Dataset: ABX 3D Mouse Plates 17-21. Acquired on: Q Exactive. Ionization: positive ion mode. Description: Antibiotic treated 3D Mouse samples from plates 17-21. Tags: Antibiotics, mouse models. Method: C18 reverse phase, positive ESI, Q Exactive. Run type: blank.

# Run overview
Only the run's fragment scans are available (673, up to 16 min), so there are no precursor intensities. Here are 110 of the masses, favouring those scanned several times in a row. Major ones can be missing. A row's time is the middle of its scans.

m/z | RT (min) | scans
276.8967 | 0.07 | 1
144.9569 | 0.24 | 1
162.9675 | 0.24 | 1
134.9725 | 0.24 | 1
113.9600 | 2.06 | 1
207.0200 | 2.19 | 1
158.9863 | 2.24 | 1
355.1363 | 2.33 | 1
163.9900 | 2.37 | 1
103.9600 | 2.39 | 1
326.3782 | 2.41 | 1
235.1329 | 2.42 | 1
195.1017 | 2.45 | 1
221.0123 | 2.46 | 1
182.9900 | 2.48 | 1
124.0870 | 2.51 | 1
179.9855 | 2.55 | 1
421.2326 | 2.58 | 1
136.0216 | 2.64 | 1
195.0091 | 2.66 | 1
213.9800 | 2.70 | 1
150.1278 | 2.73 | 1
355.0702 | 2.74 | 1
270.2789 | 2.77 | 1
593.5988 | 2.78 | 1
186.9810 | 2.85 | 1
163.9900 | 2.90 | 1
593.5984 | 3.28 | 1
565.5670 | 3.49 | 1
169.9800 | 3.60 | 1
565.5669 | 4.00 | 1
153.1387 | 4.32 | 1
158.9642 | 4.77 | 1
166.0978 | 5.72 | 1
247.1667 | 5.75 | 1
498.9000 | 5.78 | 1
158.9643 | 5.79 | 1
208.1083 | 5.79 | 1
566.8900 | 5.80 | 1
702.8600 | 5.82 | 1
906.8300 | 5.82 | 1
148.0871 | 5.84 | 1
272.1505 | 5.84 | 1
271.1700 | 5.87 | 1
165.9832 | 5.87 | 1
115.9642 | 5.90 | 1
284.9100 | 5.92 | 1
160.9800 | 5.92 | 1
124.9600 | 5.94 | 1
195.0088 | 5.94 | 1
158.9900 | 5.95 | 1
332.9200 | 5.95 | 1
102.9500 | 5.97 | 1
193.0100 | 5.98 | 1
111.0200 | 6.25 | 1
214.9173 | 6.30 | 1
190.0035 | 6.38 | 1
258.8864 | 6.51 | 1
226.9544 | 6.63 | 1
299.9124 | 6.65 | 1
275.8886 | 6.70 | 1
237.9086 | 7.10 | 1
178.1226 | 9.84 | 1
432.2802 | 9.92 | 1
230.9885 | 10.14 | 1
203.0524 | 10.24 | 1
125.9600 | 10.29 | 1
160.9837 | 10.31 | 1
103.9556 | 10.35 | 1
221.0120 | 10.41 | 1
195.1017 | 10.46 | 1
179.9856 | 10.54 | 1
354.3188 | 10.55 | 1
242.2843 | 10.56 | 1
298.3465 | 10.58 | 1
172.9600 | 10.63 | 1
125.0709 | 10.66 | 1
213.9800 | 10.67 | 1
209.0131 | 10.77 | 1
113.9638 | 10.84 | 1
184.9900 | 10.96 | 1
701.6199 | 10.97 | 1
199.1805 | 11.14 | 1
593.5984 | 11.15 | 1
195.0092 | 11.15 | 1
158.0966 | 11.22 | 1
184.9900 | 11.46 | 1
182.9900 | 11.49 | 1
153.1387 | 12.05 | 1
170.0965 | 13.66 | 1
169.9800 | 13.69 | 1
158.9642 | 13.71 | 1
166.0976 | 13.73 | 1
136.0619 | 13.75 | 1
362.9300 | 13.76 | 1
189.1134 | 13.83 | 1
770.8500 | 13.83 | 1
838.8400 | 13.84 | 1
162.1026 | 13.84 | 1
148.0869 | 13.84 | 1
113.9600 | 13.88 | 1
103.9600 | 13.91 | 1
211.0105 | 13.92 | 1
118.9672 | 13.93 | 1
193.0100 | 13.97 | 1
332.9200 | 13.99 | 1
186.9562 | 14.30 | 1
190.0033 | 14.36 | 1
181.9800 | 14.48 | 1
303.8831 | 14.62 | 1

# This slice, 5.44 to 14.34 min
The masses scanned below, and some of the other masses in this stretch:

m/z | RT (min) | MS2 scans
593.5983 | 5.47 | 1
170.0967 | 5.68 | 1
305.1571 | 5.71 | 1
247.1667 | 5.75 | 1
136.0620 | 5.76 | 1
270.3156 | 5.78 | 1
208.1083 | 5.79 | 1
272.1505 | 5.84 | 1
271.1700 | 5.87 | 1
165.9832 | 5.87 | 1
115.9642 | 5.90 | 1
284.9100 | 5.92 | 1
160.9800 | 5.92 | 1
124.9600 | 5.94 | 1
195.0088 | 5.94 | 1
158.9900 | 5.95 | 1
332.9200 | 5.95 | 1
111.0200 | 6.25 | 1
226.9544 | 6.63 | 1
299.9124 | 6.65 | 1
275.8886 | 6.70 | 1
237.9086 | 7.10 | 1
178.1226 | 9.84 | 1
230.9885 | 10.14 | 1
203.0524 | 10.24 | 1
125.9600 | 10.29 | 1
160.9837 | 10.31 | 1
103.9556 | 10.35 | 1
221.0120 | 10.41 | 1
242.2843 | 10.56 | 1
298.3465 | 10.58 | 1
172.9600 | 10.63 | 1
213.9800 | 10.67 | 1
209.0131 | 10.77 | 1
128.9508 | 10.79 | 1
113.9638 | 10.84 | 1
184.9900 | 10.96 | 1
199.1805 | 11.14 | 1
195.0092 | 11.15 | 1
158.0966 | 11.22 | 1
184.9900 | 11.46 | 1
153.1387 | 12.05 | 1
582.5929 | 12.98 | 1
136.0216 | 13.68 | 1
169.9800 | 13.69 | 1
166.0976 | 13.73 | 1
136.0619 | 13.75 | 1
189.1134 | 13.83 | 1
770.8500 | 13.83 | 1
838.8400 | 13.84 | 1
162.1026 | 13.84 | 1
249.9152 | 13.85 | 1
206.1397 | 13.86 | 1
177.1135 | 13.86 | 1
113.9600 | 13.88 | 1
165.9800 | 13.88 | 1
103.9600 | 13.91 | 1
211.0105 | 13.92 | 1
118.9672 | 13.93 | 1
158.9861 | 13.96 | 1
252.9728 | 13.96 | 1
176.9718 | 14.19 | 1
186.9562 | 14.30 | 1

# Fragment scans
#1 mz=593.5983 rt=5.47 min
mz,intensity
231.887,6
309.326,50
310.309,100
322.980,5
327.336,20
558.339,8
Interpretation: Tentatively CCCCCCCCCCCCCCCCCC(=O)NCCNC(=O)CCCCCCCCCCCCCCCCC or a related isomer (C38H76N2O2, [M+H]+). (p = 0.52).
Structure candidates for C38H76N2O2 [M+H]+, most likely first: CCCCCCCCCCCCCCCCCC(=O)NCCNC(=O)CCCCCCCCCCCCCCCCC 0.43 | other 0.57

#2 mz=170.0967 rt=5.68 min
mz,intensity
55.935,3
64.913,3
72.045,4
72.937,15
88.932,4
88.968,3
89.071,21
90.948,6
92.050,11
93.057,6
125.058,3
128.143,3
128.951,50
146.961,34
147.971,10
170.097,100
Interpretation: The ion is C12H12N+. Much of the strong signal is not assigned to this ion.

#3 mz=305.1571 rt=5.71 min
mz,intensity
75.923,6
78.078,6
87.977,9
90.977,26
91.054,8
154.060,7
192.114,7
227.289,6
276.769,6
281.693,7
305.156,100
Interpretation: No confident match or formula.

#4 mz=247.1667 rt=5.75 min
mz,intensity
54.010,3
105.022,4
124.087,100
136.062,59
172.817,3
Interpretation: Tentative composition C12H19N6+. Another ion of the same compound would help confirm this. (p = 0.70)

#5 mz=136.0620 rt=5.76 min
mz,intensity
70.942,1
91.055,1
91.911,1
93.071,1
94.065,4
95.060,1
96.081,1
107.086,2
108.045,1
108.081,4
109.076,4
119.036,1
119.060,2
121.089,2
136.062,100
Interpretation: The ion is C5H6N5+.

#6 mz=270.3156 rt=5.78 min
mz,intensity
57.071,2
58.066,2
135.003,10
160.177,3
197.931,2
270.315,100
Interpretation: The ion is C18H40N+.

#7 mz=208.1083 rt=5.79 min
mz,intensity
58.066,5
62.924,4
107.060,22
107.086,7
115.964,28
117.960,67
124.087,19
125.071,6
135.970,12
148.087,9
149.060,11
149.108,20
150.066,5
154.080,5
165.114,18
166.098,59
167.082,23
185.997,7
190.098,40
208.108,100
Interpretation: Tentative composition C10H14N3O2+. (p = 0.52)

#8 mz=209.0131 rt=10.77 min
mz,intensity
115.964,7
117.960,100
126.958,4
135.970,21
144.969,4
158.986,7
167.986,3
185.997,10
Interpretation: Likely inorganic or metal-containing ion. (p = 0.80)

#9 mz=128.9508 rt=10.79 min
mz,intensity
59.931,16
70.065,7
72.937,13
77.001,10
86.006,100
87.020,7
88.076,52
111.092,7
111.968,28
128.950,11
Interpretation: No confident match or formula.

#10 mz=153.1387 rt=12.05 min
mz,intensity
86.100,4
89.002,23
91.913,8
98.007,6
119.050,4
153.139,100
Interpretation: Tentative composition C9H17N2+.

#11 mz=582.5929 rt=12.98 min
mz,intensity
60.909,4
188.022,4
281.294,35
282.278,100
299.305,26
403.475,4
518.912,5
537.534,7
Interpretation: Tentatively N-[2-(hexadecanoylamino)ethyl]octadecanamide, CCCCCCCCCCCCCCCCCC(=O)NCCNC(=O)CCCCCCCCCCCCCCC or a related isomer (C36H72N2O2, [M+NH4]+). (p = 0.50).
Structure candidates for C36H72N2O2 [M+NH4]+, most likely first: N-[2-(hexadecanoylamino)ethyl]octadecanamide, CCCCCCCCCCCCCCCCCC(=O)NCCNC(=O)CCCCCCCCCCCCCCC 0.40 | other 0.60

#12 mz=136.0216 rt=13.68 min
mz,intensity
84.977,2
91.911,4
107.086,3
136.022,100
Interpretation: Tentative composition C7H6NS+.

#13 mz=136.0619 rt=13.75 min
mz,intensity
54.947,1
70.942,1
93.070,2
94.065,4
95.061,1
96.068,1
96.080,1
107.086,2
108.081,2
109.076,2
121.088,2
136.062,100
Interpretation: The ion is C5H6N5+.

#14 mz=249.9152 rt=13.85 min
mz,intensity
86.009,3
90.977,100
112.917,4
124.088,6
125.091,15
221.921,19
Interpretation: Likely inorganic or metal-containing ion. (p = 0.80)

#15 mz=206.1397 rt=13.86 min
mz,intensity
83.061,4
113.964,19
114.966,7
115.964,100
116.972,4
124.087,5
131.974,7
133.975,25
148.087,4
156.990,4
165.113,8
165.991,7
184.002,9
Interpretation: The ion is C10H16N5+. Another ion of the same compound would help confirm this. Much of the strong signal is not assigned to this ion.

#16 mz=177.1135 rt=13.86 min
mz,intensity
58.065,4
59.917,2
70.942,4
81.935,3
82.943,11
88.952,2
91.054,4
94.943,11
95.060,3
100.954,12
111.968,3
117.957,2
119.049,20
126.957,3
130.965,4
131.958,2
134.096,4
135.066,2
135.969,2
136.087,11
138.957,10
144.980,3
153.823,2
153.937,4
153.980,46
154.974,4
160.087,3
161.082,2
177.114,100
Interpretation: Tentative composition C9H13N4+. A better scan would help confirm this.

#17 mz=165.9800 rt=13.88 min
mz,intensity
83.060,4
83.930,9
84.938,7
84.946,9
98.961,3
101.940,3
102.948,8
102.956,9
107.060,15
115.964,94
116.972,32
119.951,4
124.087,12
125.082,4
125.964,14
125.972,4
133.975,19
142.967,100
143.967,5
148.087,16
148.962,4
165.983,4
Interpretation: Likely inorganic or metal-containing ion. (p = 0.80)

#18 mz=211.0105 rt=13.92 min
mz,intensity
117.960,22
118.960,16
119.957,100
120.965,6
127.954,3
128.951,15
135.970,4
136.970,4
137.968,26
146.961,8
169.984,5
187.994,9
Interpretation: Likely inorganic or metal-containing ion. (p = 0.80)

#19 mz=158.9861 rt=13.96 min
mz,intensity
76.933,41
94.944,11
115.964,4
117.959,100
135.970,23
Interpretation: Likely inorganic or metal-containing ion. (p = 0.80)

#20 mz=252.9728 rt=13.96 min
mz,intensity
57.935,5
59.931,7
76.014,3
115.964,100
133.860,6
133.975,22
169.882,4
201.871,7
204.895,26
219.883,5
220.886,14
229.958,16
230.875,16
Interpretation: Likely inorganic or metal-containing ion. (p = 0.80)

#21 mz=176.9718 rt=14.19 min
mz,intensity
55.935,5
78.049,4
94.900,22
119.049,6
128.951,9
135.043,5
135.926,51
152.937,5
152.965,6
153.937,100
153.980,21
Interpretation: Likely inorganic or metal-containing ion. (p = 0.80)

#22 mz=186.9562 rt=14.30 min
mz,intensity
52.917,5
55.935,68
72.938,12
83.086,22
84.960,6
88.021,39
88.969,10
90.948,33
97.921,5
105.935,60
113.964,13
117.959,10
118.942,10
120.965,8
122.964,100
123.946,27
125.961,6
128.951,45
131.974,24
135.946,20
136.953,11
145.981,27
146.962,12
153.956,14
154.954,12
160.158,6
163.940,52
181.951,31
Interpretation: Likely inorganic or metal-containing ion. (p = 0.80)

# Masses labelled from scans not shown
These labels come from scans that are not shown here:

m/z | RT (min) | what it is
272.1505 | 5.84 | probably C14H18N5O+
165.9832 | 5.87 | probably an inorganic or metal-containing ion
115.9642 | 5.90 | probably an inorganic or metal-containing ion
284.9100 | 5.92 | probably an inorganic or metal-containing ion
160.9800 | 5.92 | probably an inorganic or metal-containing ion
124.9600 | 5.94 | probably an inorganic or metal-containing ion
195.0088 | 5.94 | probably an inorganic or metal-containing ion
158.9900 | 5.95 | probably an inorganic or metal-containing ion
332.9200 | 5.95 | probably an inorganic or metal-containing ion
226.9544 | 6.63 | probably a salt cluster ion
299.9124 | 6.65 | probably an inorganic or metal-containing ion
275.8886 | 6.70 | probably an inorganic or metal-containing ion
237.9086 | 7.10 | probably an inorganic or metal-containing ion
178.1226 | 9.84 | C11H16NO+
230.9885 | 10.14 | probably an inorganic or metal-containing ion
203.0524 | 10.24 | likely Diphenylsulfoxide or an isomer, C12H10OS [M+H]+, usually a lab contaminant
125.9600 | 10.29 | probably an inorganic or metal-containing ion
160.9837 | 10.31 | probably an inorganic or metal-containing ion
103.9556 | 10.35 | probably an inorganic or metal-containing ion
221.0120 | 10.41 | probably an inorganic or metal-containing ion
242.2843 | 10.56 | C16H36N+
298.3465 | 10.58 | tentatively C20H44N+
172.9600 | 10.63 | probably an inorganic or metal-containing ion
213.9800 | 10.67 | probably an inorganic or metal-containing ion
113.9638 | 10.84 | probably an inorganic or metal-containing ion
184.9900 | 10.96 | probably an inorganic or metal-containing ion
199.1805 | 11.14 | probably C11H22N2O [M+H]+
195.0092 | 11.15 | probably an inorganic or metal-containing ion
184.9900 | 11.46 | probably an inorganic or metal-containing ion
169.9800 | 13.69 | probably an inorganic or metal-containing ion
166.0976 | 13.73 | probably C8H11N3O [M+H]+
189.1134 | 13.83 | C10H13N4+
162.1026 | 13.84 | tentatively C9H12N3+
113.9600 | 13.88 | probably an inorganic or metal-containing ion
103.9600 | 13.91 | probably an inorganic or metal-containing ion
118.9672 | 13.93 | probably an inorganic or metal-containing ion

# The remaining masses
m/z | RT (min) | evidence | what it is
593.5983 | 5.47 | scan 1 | tentatively CCCCCCCCCCCCCCCCCC(=O)NCCNC(=O)CCCCCCCCCCCCCCCCC or an isomer, C38H76N2O2 [M+H]+, usually a lab contaminant
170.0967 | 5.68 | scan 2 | probably C12H12N+ (the spectrum may be mixed)
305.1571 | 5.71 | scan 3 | not assigned
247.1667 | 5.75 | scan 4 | tentatively C12H19N6+
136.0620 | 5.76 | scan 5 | probably C5H6N5+
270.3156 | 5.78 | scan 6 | probably C18H40N+
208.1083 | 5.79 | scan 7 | tentatively C10H14N3O2+
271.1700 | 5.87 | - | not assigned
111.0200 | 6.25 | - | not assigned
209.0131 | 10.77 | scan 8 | probably an inorganic or metal-containing ion
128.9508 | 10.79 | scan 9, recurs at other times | not assigned (perhaps background, or a peak's tail)
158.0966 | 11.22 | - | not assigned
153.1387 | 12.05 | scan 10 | tentatively C9H17N2+
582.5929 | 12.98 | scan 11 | tentatively N-[2-(hexadecanoylamino)ethyl]octadecanamide or an isomer, C36H72N2O2 [M+NH4]+, usually a lab contaminant
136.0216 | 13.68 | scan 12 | tentatively C7H6NS+
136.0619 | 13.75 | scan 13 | probably C5H6N5+
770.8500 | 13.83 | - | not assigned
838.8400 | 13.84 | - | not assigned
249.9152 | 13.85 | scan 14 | probably an inorganic or metal-containing ion
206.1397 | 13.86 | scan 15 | probably C10H16N5+ (the spectrum may be mixed)
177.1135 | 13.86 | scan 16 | tentatively C9H13N4+
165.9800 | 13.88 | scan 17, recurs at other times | probably an inorganic or metal-containing ion (perhaps background, or a peak's tail)
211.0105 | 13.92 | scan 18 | probably an inorganic or metal-containing ion
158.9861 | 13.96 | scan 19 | probably an inorganic or metal-containing ion
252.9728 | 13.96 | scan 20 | probably an inorganic or metal-containing ion
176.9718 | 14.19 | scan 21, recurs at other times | probably an inorganic or metal-containing ion (perhaps background, or a peak's tail)
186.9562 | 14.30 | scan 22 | probably an inorganic or metal-containing ion